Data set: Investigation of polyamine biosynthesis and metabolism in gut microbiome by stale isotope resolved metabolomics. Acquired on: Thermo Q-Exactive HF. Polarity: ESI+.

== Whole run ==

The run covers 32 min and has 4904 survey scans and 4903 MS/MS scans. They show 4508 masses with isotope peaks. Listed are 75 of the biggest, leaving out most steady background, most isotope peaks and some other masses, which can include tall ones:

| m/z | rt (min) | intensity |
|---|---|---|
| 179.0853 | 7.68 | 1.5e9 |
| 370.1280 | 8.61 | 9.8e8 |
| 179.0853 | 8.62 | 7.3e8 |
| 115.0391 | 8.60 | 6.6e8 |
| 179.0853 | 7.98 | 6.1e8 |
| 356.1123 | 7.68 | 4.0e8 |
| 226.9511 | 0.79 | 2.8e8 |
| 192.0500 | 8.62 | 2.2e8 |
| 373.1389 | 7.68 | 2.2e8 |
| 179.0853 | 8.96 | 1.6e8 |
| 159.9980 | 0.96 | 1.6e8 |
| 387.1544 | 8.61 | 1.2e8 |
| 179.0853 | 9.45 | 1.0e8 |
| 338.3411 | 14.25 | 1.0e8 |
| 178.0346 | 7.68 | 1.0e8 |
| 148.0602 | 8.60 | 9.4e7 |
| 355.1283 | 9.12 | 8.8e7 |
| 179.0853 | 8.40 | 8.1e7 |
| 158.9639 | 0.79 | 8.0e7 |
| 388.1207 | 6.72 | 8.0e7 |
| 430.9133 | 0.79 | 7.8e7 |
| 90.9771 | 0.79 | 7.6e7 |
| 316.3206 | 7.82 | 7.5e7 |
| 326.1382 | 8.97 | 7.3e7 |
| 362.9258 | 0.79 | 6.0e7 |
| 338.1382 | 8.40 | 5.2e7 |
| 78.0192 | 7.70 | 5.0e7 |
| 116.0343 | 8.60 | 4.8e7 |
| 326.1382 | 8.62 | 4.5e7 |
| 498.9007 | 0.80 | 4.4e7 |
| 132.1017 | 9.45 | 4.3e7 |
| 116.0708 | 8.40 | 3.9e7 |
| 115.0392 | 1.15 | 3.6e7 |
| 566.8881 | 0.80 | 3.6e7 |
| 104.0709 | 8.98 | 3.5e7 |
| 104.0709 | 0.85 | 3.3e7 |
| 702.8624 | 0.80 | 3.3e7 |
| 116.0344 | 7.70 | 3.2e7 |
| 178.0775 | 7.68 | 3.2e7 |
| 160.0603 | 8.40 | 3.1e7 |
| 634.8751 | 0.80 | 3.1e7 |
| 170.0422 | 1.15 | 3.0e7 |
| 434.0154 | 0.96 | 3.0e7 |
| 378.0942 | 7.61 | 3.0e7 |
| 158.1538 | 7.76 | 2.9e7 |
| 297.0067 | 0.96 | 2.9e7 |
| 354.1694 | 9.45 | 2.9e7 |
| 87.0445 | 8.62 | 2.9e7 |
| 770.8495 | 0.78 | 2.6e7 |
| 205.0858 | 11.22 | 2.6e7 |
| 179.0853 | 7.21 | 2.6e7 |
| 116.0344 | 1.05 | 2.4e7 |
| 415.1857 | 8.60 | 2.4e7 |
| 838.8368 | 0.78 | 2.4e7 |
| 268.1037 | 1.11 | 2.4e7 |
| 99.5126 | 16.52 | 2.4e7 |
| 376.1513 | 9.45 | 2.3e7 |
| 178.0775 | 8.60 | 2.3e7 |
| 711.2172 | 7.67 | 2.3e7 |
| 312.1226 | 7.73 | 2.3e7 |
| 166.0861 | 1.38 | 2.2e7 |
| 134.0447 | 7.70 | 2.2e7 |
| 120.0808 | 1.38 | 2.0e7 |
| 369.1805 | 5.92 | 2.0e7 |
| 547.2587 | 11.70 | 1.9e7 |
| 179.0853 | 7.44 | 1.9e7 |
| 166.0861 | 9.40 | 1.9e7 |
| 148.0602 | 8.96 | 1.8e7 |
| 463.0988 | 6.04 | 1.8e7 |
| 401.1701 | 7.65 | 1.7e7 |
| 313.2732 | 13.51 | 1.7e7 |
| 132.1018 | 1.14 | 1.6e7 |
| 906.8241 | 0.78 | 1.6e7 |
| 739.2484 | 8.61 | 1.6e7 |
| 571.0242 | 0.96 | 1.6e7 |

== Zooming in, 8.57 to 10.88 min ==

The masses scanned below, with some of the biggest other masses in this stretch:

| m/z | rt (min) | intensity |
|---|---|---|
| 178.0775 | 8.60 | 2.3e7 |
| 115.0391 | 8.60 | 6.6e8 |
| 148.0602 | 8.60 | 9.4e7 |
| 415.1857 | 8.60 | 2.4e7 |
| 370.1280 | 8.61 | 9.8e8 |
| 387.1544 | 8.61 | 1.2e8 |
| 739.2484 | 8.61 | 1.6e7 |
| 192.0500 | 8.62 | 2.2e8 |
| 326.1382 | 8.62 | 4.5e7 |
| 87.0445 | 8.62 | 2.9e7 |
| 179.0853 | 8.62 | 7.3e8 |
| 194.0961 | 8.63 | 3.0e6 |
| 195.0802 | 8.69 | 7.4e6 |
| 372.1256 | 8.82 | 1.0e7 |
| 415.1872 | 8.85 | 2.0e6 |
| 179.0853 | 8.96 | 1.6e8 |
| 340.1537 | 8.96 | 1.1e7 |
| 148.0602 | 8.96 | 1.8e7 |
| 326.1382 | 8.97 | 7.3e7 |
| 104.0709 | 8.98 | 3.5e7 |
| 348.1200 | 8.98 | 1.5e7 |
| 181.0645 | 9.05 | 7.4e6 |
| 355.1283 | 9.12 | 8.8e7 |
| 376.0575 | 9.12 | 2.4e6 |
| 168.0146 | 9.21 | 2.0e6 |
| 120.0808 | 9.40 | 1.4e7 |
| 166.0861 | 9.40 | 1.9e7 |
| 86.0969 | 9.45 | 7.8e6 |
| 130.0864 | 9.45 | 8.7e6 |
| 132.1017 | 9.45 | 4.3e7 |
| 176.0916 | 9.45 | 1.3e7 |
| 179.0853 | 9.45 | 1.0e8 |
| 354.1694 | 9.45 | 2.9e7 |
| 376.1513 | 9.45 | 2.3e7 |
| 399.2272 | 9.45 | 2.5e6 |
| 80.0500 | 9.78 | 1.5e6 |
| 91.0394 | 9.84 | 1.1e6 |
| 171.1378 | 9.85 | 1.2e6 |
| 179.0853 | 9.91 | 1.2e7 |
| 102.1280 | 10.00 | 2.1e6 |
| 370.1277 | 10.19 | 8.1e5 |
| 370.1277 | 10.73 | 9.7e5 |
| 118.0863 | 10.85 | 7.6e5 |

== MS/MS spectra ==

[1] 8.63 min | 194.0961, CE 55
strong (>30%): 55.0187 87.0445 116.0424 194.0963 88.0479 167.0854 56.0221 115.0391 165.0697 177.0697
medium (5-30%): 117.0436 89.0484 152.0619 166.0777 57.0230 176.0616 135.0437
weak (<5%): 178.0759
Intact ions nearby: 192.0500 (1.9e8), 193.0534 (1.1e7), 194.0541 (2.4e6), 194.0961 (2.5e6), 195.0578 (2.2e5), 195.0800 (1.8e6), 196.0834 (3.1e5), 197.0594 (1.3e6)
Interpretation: Ion formula C14H12N+; adduct and structure open. Much of the strong signal is not assigned to this ion.

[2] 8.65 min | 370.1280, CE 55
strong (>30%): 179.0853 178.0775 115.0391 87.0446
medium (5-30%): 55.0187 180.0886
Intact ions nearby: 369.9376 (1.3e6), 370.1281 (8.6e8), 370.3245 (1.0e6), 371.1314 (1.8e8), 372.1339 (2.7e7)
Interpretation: Best ion formula, uncertain: C20H20NO6+. Class: Fluorenes. Another ion of the same compound would help confirm this.
Peak assignments:
179.0853: C14H11+
178.0775: C14H10+•
115.0391: C5H7O3+
87.0446: C4H7O2+
55.0187: C3H3O+

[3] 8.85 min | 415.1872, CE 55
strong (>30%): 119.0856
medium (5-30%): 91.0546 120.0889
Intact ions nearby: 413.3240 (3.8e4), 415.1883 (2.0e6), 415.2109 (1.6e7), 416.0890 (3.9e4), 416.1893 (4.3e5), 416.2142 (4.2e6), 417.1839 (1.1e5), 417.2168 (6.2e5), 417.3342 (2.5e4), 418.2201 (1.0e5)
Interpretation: Best ion formula, uncertain: C22H27N2O6+. A better scan would help confirm this. The spectrum may be mixed.
Peak assignments:
119.0856: C9H11+
91.0546: C7H7+

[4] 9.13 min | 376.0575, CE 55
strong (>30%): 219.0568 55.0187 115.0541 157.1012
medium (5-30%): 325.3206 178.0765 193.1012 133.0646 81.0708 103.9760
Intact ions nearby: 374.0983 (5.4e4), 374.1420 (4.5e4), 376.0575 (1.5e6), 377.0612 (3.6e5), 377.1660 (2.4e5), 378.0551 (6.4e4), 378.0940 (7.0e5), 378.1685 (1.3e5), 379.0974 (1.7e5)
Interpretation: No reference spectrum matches. No confident formula. By mass alone: 157.1012 C12H13+, 115.0541 C9H7+.

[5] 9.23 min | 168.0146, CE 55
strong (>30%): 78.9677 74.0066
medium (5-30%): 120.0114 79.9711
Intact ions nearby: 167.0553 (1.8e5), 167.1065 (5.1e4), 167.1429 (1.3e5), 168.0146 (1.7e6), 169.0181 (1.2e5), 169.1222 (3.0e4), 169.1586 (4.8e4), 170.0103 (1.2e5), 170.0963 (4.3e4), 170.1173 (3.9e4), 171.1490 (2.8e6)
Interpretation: Likely S-Methylthiocysteine, CSSCC(N)C(=O)O (C4H9NO2S2, [M+H]+). Class: Carboxylic acids and derivatives.
Peak assignments:
120.0114: C3H6NO2S+ (CH4S lost)
78.9677: CH3S2+ (C3H7NO2 lost)
74.0066: C2H4NS+ (C2H6O2S lost)
Ranked candidates for C4H9NO2S2 [M+H]+:
S-Methylthiocysteine, CSSCC(N)C(=O)O (73%)
none of these (27%)

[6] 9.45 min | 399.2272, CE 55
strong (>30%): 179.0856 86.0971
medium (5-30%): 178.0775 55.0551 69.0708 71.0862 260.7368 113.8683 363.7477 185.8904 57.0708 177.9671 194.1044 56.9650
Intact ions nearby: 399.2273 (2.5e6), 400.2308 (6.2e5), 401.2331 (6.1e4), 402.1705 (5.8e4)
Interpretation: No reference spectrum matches. Tentative formulas, best first: C23H31N2O4+, score 0.09. By mass alone: 86.0971 C5H12N+. Commonly read as 86.0971 (leucine or isoleucine immonium), though other structures fit.

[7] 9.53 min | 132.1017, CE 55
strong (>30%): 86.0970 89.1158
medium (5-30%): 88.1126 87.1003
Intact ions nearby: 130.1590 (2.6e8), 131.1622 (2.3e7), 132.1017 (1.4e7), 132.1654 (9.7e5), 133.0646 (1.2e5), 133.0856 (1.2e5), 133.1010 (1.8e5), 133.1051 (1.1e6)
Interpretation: Ion C6H14NO2+, likely [M+H]+ of C6H13NO2; structure open.
Peak assignments:
88.1126: C5H14N+ (CO2 lost)
86.0970: C5H12N+ (CH2O2 lost)
Ranked candidates for C6H13NO2 [M+H]+:
Leucine, CC(C)CC(N)C(=O)O (27%)
Norleucine, CCCCC(N)C(=O)O (6%)
none of these (67%)

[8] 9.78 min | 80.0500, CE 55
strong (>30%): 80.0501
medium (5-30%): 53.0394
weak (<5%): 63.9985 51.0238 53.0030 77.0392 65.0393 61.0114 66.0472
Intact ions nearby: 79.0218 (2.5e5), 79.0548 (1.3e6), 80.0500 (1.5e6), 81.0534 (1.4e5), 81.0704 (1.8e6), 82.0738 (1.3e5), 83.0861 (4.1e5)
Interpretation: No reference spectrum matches. No confident formula. Mass differences fit HCN to 53.0394.

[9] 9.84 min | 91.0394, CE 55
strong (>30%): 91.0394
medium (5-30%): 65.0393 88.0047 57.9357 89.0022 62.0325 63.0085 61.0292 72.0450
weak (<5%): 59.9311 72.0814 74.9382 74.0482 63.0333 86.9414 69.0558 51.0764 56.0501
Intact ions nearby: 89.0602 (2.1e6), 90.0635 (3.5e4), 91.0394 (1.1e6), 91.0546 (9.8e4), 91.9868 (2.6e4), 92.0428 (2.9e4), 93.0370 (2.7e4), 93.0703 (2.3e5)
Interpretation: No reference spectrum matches. No confident formula. Mass differences fit C2H4 to 63.0085, CH2O to 61.0292.

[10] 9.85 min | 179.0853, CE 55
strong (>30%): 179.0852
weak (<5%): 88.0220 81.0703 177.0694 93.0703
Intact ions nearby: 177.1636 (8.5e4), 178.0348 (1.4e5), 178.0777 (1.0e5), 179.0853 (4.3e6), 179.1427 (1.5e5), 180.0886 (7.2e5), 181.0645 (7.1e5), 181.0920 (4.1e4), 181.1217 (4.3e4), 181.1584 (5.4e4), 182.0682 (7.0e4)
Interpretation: Ion formula C14H11+; adduct and structure open.

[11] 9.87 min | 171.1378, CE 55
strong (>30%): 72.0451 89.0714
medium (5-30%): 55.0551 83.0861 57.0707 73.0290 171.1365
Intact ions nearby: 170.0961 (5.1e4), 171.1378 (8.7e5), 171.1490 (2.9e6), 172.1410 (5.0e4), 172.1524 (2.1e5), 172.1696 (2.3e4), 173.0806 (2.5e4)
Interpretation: Ion C10H19O2+, likely [M+H]+ of C10H18O2; structure open. Much of the strong signal is not assigned to this ion. The spectrum may be mixed.

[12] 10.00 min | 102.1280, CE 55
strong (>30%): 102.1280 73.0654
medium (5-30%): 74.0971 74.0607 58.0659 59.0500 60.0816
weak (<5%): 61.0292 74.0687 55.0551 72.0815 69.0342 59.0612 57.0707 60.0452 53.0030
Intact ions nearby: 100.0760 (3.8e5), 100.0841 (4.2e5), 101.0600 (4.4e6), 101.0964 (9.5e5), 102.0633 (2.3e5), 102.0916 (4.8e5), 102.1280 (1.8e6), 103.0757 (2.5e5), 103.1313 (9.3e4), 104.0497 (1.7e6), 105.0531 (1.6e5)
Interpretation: Best ion formula, uncertain: C6H16N+.

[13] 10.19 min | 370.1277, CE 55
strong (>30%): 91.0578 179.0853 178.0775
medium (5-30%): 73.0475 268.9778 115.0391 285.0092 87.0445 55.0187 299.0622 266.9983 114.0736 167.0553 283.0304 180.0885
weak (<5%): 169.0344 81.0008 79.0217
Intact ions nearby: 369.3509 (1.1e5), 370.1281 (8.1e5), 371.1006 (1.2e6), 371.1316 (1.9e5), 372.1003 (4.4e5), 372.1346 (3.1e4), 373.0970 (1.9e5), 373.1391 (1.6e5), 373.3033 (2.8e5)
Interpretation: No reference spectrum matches. No confident formula. By mass alone: 115.0391 C5H7O3+, 87.0445 C4H7O2+.

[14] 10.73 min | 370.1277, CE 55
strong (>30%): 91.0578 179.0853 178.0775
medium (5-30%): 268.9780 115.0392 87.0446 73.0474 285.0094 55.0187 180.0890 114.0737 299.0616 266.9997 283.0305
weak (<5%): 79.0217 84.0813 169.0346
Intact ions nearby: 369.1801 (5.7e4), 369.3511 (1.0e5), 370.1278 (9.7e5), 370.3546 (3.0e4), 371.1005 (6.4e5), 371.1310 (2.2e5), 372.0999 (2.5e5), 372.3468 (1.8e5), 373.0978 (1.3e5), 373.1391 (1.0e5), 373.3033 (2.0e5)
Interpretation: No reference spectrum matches. No confident formula. By mass alone: 115.0392 C5H7O3+, 87.0446 C4H7O2+.

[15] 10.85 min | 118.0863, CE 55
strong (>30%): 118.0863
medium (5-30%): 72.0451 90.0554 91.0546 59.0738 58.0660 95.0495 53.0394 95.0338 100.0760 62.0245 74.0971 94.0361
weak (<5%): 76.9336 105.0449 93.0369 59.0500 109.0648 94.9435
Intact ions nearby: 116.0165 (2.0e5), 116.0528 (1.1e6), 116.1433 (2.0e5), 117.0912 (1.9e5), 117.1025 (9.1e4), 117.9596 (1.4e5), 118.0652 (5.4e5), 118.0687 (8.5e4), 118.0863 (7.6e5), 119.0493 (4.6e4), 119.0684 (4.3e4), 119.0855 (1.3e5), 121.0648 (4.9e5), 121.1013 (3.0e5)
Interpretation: Best ion formula, uncertain: C5H12NO2+.
Peak assignments:
118.0863: C5H12NO2+ precursor
100.0760: C5H10NO+ (H2O lost)
90.0554: C3H8NO2+ (C2H4 lost)
74.0971: C4H12N+ (CO2 lost)
72.0451: C3H6NO+ (C2H6O lost)
62.0245: CH4NO2+ (C4H8 lost)
59.0500: C3H7O+ (C2H5NO lost)
58.0660: C3H8N+ (C2H4O2 lost)
53.0394: C4H5+

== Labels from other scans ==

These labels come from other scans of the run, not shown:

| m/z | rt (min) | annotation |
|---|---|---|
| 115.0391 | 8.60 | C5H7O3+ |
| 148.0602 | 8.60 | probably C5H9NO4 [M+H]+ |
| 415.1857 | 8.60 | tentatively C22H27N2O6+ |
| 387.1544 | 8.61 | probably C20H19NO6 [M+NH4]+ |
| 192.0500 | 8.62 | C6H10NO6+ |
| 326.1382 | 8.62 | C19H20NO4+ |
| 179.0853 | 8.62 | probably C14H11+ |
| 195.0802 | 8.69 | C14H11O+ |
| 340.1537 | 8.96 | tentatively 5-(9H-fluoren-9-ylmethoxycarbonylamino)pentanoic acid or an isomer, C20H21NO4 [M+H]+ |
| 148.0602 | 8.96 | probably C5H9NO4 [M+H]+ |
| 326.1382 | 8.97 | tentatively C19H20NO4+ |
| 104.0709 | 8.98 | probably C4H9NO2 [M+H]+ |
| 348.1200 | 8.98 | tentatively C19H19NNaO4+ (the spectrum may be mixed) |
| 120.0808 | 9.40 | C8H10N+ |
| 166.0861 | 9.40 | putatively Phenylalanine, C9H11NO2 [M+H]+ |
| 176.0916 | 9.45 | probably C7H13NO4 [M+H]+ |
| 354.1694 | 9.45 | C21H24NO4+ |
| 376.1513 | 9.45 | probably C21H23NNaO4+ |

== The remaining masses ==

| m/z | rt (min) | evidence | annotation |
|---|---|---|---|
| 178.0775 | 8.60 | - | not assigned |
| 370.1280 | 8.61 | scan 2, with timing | probably [M+H]+ of the molecule that gives 387.1544 (C20H19NO6) |
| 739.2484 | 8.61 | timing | probably [2M+H]+ of the molecule that gives 387.1544 (C20H19NO6) |
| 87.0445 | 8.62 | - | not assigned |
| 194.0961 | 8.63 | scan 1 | probably C14H12N+ (the spectrum may be mixed) |
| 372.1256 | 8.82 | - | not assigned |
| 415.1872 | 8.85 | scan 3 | tentatively C22H27N2O6+ (the spectrum may be mixed) |
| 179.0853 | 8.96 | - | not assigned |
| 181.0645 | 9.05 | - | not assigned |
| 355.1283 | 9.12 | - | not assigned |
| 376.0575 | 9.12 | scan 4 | not assigned |
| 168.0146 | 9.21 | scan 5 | likely S-Methylthiocysteine, C4H9NO2S2 [M+H]+ |
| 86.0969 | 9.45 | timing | probably an in-source fragment of the molecule that gives 132.1017 (C6H13NO2) |
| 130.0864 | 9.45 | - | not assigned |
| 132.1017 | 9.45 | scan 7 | probably C6H13NO2 [M+H]+ |
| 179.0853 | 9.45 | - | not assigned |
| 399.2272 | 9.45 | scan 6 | not assigned |
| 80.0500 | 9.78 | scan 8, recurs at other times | not assigned (perhaps background, or a peak's tail) |
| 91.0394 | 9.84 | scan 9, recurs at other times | not assigned (perhaps background, or a peak's tail) |
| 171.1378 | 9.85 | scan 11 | probably C10H18O2 [M+H]+ (the spectrum may be mixed) |
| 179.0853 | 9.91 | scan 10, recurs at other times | probably C14H11+ (perhaps background, or a peak's tail) |
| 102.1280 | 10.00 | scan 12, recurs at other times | tentatively C6H16N+ (perhaps background, or a peak's tail) |
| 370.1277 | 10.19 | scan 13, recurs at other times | not assigned (perhaps background, or a peak's tail) |
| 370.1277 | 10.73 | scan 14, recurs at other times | not assigned (perhaps background, or a peak's tail) |
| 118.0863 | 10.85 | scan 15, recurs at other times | tentatively C5H12NO2+ (perhaps background, or a peak's tail) |

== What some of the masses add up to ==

- At 8.61 min, 3 masses probably come from one molecule, C20H19NO6: 387.1544 [M+NH4]+, 370.1280 [M+H]+ and 739.2484 [2M+H]+.
- At 9.45 min, 2 masses probably come from one molecule, C6H13NO2: 132.1017 [M+H]+ and 86.0969 fragment.